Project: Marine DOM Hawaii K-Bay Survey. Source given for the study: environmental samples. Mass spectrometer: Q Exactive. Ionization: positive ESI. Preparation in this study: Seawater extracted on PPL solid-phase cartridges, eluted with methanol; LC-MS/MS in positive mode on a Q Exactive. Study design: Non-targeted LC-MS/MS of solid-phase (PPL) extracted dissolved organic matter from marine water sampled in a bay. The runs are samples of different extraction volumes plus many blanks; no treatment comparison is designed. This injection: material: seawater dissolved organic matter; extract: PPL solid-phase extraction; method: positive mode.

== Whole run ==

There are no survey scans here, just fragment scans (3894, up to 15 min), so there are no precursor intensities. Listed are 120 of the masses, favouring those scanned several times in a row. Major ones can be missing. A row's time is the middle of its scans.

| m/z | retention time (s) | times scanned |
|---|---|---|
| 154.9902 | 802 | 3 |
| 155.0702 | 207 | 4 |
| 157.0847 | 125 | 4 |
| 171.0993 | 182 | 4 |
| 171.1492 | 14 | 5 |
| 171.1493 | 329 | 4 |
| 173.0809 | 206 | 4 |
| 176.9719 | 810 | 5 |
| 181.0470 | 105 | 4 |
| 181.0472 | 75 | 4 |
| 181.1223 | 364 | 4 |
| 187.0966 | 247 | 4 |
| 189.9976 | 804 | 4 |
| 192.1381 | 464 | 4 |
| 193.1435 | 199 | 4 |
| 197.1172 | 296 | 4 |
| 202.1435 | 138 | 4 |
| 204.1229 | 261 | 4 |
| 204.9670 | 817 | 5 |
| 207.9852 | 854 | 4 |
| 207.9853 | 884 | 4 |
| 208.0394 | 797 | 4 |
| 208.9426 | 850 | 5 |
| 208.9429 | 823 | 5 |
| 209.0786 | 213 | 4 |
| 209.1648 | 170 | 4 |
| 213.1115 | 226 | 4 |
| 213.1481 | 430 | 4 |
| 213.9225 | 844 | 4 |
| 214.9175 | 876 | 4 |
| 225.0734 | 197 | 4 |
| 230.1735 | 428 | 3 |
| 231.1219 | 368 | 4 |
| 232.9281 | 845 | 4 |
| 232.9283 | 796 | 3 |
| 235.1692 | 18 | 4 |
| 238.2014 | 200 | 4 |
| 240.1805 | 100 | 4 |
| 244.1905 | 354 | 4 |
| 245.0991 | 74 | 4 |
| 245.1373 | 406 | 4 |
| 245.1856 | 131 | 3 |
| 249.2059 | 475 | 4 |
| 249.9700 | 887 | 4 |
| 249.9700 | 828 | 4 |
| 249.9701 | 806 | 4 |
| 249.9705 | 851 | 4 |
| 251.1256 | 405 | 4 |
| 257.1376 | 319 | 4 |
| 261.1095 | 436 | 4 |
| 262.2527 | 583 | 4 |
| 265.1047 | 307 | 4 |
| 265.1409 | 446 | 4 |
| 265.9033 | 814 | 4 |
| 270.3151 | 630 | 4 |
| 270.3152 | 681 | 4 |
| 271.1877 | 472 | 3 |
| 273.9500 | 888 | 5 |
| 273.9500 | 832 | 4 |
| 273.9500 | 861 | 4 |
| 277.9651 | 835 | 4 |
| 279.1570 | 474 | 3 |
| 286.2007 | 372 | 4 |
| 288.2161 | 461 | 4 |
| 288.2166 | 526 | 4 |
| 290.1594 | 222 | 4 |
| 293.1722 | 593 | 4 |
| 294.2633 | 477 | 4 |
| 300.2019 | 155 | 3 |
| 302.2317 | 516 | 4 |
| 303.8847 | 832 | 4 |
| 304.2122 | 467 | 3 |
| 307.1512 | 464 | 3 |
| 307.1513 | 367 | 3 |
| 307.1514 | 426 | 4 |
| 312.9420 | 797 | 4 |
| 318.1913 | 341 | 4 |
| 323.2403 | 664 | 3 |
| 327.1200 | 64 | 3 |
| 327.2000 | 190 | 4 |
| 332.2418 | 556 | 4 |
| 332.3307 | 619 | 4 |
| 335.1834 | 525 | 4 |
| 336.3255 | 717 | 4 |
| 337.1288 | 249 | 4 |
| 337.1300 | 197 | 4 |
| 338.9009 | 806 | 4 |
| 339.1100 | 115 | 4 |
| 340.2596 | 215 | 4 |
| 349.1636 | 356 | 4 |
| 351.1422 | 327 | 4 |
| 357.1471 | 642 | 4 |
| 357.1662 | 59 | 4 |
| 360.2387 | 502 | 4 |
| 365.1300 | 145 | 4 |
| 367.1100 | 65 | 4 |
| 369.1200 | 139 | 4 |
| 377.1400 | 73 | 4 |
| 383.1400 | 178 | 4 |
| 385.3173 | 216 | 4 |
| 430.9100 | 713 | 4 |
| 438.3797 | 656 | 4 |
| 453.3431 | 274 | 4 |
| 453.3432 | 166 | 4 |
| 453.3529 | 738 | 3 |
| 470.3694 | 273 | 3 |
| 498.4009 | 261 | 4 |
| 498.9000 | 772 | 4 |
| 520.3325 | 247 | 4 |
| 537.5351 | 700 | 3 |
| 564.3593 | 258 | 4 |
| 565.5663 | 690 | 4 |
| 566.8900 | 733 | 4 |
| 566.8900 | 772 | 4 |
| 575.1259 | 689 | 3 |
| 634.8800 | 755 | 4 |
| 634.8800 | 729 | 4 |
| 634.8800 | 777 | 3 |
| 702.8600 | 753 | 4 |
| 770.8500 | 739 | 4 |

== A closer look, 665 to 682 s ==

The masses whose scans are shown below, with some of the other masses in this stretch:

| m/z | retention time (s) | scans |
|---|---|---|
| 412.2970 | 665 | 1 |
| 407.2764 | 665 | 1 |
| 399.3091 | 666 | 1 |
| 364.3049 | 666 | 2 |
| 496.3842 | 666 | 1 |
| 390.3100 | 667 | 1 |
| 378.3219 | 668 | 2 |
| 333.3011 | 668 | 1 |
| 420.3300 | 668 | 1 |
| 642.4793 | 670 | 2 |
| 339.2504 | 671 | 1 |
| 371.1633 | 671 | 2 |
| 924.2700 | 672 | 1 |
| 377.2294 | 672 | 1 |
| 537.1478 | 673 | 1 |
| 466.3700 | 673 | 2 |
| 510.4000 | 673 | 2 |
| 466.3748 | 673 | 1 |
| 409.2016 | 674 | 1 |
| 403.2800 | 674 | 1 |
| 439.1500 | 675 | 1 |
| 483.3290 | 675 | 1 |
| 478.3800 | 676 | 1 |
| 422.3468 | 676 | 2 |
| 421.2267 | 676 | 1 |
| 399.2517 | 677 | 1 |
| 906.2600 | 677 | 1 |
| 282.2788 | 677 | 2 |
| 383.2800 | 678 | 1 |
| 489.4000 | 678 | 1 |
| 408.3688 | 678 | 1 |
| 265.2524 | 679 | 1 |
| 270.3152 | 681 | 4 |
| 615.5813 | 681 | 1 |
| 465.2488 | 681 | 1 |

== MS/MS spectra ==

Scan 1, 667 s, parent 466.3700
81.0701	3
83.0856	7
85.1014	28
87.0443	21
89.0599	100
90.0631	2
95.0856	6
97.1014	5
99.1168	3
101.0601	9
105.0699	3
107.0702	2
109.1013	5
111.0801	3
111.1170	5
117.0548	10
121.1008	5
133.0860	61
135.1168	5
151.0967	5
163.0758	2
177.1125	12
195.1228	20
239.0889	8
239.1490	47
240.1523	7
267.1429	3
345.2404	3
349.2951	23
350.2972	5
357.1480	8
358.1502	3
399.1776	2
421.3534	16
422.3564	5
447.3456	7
Ion C24H52NO7+, likely [M+NH4]+ of C24H48O7; structure open. Class: Carboxylic acids and derivatives.
Peaks: 83.0856 = C6H11+ | 85.1014 = C6H13+ | 87.0443 = C4H7O2+ | 95.0856 = C7H11+ | 97.1014 = C7H13+ | 101.0601 = C5H9O2+ | 109.1013 = C8H13+ | 111.1170 = C8H15+ | 117.0548 = C5H9O3+ | 121.1008 = C9H13+ | 135.1168 = C10H15+ | 151.0967 = C6H15O4+ | 195.1228 = C8H19O5+ | 239.1490 = C10H23O6+ | 349.2951 = C19H41O5+ | 421.3534 = C23H49O6+ (loss of CH3NO)

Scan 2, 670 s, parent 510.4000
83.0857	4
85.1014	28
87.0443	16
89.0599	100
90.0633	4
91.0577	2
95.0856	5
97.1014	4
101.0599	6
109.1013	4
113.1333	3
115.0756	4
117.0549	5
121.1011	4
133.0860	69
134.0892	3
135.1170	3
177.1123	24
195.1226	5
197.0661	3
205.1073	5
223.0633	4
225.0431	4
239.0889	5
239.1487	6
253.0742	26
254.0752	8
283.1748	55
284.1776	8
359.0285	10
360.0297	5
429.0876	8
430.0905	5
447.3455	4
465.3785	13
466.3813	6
Ion C26H56NO8+, likely [M+NH4]+ of C26H52O8; structure open.
Peaks: 83.0857 = C6H11+ | 85.1014 = C6H13+ | 87.0443 = C4H7O2+ | 89.0599 = C4H9O2+ | 95.0856 = C7H11+ | 101.0599 = C5H9O2+ | 117.0549 = C5H9O3+ | 133.0860 = C6H13O3+ | 177.1123 = C8H17O4+ | 195.1226 = C8H19O5+ | 205.1073 = C9H17O5+ | 239.1487 = C10H23O6+ | 283.1748 = C12H27O7+ | 465.3785 = C25H53O7+ (loss of CH3NO)

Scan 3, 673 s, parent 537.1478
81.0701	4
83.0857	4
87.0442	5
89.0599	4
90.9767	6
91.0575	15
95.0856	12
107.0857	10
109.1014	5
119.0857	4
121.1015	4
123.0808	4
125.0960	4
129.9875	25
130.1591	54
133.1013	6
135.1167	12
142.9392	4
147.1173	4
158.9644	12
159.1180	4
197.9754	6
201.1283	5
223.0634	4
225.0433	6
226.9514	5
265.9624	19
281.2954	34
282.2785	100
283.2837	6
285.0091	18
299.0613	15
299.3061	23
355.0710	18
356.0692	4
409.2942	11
Likely siloxane background ion. This scan alone may not settle the call.

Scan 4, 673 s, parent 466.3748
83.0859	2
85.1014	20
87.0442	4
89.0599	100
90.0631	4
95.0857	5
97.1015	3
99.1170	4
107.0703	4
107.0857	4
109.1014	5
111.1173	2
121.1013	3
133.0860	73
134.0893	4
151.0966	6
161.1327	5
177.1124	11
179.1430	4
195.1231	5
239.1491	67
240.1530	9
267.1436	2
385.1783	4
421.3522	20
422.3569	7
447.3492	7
Ion C24H52NO7+, likely [M+NH4]+ of C24H48O7; structure open. Class: Carboxylic acids and derivatives.
Peaks: 85.1014 = C6H13+ | 87.0442 = C4H7O2+ | 95.0857 = C7H11+ | 109.1014 = C8H13+ | 151.0966 = C6H15O4+ | 161.1327 = C12H17+ | 195.1231 = C8H19O5+ | 239.1491 = C10H23O6+ | 421.3522 = C23H49O6+ (loss of CH3NO)

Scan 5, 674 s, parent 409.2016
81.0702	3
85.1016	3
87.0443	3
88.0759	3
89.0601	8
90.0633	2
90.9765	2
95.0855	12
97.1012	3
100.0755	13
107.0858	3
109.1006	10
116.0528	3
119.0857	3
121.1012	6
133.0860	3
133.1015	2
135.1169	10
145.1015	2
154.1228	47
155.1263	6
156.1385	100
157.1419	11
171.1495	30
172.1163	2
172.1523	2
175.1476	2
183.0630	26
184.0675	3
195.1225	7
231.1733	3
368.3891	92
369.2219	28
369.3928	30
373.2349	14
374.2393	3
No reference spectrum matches. No confident formula. Low-mass fragments fit 156.1385 C9H18NO+, 135.1169 C10H15+, 121.1012 C9H13+, 109.1006 C8H13+, 95.0855 C7H11+, 89.0601 C4H9O2+.

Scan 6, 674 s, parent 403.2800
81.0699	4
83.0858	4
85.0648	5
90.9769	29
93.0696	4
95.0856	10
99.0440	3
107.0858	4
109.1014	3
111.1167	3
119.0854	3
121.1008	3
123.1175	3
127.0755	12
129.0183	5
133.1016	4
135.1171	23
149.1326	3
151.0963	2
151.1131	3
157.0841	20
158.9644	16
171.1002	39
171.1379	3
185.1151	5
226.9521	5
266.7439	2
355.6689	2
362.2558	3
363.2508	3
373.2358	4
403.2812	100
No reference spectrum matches. No confident formula. Low-mass fragments fit 149.1326 C11H17+, 135.1171 C10H15+, 133.1016 C10H13+, 123.1175 C9H15+, 121.1008 C9H13+, 119.0854 C9H11+, 111.1167 C8H15+, 109.1014 C8H13+, 107.0858 C8H11+, 95.0856 C7H11+, 93.0696 C7H9+, 83.0858 C6H11+, 81.0699 C6H9+.

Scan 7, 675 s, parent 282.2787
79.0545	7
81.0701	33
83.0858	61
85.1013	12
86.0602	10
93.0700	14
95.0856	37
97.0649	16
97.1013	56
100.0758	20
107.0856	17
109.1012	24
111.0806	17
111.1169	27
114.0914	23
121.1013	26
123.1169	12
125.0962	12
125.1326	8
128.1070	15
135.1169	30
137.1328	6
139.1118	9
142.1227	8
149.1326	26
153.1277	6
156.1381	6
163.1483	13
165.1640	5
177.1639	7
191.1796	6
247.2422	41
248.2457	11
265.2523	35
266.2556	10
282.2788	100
The ion is C18H36NO+. Class: Fatty Acyls. May be an in-source fragment.
Peaks: 79.0545 = C6H7+ | 81.0701 = C6H9+ | 83.0858 = C6H11+ | 85.1013 = C6H13+ | 86.0602 = C4H8NO+ | 93.0700 = C7H9+ | 95.0856 = C7H11+ | 97.0649 = C6H9O+ | 97.1013 = C7H13+ | 100.0758 = C5H10NO+ | 107.0856 = C8H11+ | 109.1012 = C8H13+ | 111.0806 = C7H11O+ | 111.1169 = C8H15+ | 114.0914 = C6H12NO+ | 121.1013 = C9H13+ | 123.1169 = C9H15+ | 125.0962 = C8H13O+ | 125.1326 = C9H17+ | 128.1070 = C7H14NO+ | 135.1169 = C10H15+ | 137.1328 = C10H17+ | 139.1118 = C9H15O+ | 142.1227 = C8H16NO+ | 149.1326 = C11H17+ | 153.1277 = C10H17O+ | 156.1381 = C9H18NO+ | 165.1640 = C12H21+ | 247.2422 = C18H31+ (loss of H2O + NH3) | 265.2523 = C18H33O+ (loss of NH3) | 282.2788 = C18H36NO+ precursor

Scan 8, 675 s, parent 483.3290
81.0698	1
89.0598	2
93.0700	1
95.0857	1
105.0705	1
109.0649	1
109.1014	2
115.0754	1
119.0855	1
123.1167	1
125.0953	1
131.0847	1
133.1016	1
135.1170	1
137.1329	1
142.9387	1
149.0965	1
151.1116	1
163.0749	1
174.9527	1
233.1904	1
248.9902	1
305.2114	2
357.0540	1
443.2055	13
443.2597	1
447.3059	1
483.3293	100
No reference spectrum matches. No confident formula. Low-mass fragments fit 137.1329 C10H17+, 135.1170 C10H15+, 133.1016 C10H13+, 119.0855 C9H11+, 109.1014 C8H13+, 95.0857 C7H11+, 89.0598 C4H9O2+. Often a marker: 89.0598 (polyethylene glycol unit); isomers are possible.

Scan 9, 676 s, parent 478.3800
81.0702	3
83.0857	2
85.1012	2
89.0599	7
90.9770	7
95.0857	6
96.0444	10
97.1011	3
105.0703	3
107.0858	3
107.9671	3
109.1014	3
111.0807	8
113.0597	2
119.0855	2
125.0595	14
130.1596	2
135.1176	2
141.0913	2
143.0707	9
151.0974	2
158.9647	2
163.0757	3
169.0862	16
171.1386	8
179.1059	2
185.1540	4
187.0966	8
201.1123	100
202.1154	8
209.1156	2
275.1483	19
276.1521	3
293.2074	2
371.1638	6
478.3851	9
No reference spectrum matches. No confident formula. Low-mass fragments fit 171.1386 C10H19O2+, 143.0707 C7H11O3+, 111.0807 C7H11O+, 95.0857 C7H11+, 89.0599 C4H9O2+.

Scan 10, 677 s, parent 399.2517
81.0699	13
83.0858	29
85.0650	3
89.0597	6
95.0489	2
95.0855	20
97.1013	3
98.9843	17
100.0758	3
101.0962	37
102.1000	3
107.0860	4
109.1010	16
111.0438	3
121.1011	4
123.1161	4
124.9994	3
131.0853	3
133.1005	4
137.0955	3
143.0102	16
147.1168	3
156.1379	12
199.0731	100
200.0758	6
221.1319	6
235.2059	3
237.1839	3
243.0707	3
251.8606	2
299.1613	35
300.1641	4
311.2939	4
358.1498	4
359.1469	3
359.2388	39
[M+H]+ of C18H39O7P, probably Tri(butoxyethyl)phosphate, CCCCOCCOP(=O)(OCCOCCCC)OCCOCCCC. Class: Organic phosphoric acids and derivatives.
Possible structures for C18H39O7P [M+H]+ (probability): Tri(butoxyethyl)phosphate, CCCCOCCOP(=O)(OCCOCCCC)OCCOCCCC: 0.89 | other: 0.11
Peaks: 81.0699 = C6H9+ | 83.0858 = C6H11+ | 89.0597 = C4H9O2+ | 95.0855 = C7H11+ | 98.9843 = H4O4P+ | 101.0962 = C6H13O+ (piece *CCOCCCC) | 109.1010 = C8H13+ | 121.1011 = C9H13+ | 143.0102 = C2H8O5P+ | 199.0731 = C6H16O5P+ | 299.1613 = C12H28O6P+ (piece *OP(=O)(OCCOCCCC)OCCOCCCC)

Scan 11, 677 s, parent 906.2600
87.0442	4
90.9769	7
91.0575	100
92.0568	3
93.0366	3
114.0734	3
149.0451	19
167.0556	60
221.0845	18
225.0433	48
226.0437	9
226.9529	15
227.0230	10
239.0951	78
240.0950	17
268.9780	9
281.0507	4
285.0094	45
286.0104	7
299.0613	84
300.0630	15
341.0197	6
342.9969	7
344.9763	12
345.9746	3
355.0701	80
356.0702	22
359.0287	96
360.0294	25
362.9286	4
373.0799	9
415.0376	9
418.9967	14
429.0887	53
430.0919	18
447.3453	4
Likely siloxane background ion.

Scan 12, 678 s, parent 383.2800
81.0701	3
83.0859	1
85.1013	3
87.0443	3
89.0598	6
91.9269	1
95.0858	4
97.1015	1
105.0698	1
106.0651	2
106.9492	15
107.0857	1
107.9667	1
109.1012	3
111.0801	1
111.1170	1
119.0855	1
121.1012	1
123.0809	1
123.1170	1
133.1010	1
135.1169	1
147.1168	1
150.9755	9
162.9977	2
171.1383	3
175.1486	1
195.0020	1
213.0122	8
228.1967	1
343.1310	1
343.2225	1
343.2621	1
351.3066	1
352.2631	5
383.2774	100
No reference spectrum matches. No confident formula. Low-mass fragments fit 171.1383 C10H19O2+, 147.1168 C11H15+, 135.1169 C10H15+, 133.1010 C10H13+, 123.1170 C9H15+, 121.1012 C9H13+, 119.0855 C9H11+, 111.1170 C8H15+, 109.1012 C8H13+, 107.0857 C8H11+, 106.0651 C7H8N+, 97.1015 C7H13+, 95.0858 C7H11+, 89.0598 C4H9O2+, 87.0443 C4H7O2+, 85.1013 C6H13+, 83.0859 C6H11+, 81.0701 C6H9+. Often a marker: 89.0598 (polyethylene glycol unit); isomers are possible.

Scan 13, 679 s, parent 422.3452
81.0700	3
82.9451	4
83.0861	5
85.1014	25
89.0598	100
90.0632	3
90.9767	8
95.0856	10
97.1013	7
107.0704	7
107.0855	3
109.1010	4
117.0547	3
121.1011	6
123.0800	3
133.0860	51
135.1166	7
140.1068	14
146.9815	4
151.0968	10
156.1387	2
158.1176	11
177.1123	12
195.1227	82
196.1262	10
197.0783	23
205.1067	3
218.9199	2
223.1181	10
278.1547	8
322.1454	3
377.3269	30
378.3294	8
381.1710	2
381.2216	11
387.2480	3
Ion C22H48NO6+, likely [M+NH4]+ of C22H44O6; structure open. Class: Carboxylic acids and derivatives.
Possible structures for C22H44O6 [M+NH4]+ (probability): CCCCCCCCCCCCCOCCOCCOCCOCCOC=O (in silico): 0.12 | other: 0.88
Peaks: 83.0861 = C6H11+ | 85.1014 = C6H13+ | 95.0856 = C7H11+ | 97.1013 = C7H13+ | 107.0704 = C4H11O3+ | 109.1010 = C8H13+ | 121.1011 = C9H13+ | 135.1166 = C10H15+ | 151.0968 = C6H15O4+ | 158.1176 = C8H16NO2+ | 195.1227 = C8H19O5+ | 223.1181 = C9H19O6+ | 377.3269 = C21H45O5+ (loss of CH3NO)

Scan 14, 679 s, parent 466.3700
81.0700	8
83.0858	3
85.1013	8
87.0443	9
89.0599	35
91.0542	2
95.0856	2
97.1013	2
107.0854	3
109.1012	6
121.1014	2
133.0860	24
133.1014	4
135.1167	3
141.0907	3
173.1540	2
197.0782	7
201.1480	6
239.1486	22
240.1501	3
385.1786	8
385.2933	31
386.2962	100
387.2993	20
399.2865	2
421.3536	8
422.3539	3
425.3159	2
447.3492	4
Ion C24H52NO7+, likely [M+NH4]+ of C24H48O7; structure open.

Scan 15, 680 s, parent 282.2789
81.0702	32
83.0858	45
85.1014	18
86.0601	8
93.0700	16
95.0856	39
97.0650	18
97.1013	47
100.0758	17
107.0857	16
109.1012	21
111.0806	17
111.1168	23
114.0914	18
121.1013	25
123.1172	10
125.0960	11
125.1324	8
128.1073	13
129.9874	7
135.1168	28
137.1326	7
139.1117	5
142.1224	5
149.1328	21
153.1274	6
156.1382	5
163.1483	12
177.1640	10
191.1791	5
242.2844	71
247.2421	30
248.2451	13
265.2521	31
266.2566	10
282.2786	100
The ion is C18H36NO+. May be an in-source fragment.
Peaks: 81.0702 = C6H9+ | 83.0858 = C6H11+ | 85.1014 = C6H13+ | 86.0601 = C4H8NO+ | 93.0700 = C7H9+ | 95.0856 = C7H11+ | 97.0650 = C6H9O+ | 97.1013 = C7H13+ | 100.0758 = C5H10NO+ | 107.0857 = C8H11+ | 109.1012 = C8H13+ | 111.0806 = C7H11O+ | 111.1168 = C8H15+ | 114.0914 = C6H12NO+ | 121.1013 = C9H13+ | 123.1172 = C9H15+ | 125.0960 = C8H13O+ | 125.1324 = C9H17+ | 128.1073 = C7H14NO+ | 135.1168 = C10H15+ | 137.1326 = C10H17+ | 139.1117 = C9H15O+ | 142.1224 = C8H16NO+ | 149.1328 = C11H17+ | 153.1274 = C10H17O+ | 156.1382 = C9H18NO+ | 247.2421 = C18H31+ (loss of H2O + NH3) | 265.2521 = C18H33O+ (loss of NH3) | 282.2786 = C18H36NO+ precursor

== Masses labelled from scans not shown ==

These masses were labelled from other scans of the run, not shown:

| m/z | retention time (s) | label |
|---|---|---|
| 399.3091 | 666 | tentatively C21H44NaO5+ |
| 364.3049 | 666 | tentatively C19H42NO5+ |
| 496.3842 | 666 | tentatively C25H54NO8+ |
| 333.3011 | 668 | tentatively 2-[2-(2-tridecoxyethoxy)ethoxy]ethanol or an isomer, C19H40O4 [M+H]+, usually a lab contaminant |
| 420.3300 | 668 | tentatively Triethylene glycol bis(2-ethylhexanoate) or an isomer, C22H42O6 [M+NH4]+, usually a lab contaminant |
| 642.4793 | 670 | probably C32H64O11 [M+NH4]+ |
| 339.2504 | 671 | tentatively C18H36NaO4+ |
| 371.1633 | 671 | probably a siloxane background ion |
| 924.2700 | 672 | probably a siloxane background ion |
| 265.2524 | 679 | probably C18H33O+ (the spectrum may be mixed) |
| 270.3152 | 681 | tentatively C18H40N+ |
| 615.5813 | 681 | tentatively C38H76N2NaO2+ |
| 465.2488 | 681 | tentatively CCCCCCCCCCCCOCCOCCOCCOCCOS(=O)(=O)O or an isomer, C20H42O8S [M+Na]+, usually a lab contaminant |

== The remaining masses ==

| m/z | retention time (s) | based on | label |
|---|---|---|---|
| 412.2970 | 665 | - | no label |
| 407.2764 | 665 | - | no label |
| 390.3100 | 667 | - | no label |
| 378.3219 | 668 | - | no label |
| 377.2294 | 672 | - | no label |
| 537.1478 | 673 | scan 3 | probably a siloxane background ion |
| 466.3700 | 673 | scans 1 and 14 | probably C24H48O7 [M+NH4]+ |
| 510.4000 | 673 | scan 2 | probably C26H52O8 [M+NH4]+ |
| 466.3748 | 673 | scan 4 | probably C24H48O7 [M+NH4]+ |
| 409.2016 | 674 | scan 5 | no label |
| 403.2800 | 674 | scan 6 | no label |
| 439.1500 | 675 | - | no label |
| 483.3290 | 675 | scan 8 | no label |
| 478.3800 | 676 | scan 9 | no label |
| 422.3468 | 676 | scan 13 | probably C22H44O6 [M+NH4]+ |
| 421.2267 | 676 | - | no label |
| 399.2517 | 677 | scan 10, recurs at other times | likely Tri(butoxyethyl)phosphate, C18H39O7P [M+H]+, usually a lab contaminant (perhaps background, or a peak's tail) |
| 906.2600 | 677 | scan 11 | probably a siloxane background ion |
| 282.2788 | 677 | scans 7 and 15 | C18H36NO+ |
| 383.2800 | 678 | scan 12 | no label |
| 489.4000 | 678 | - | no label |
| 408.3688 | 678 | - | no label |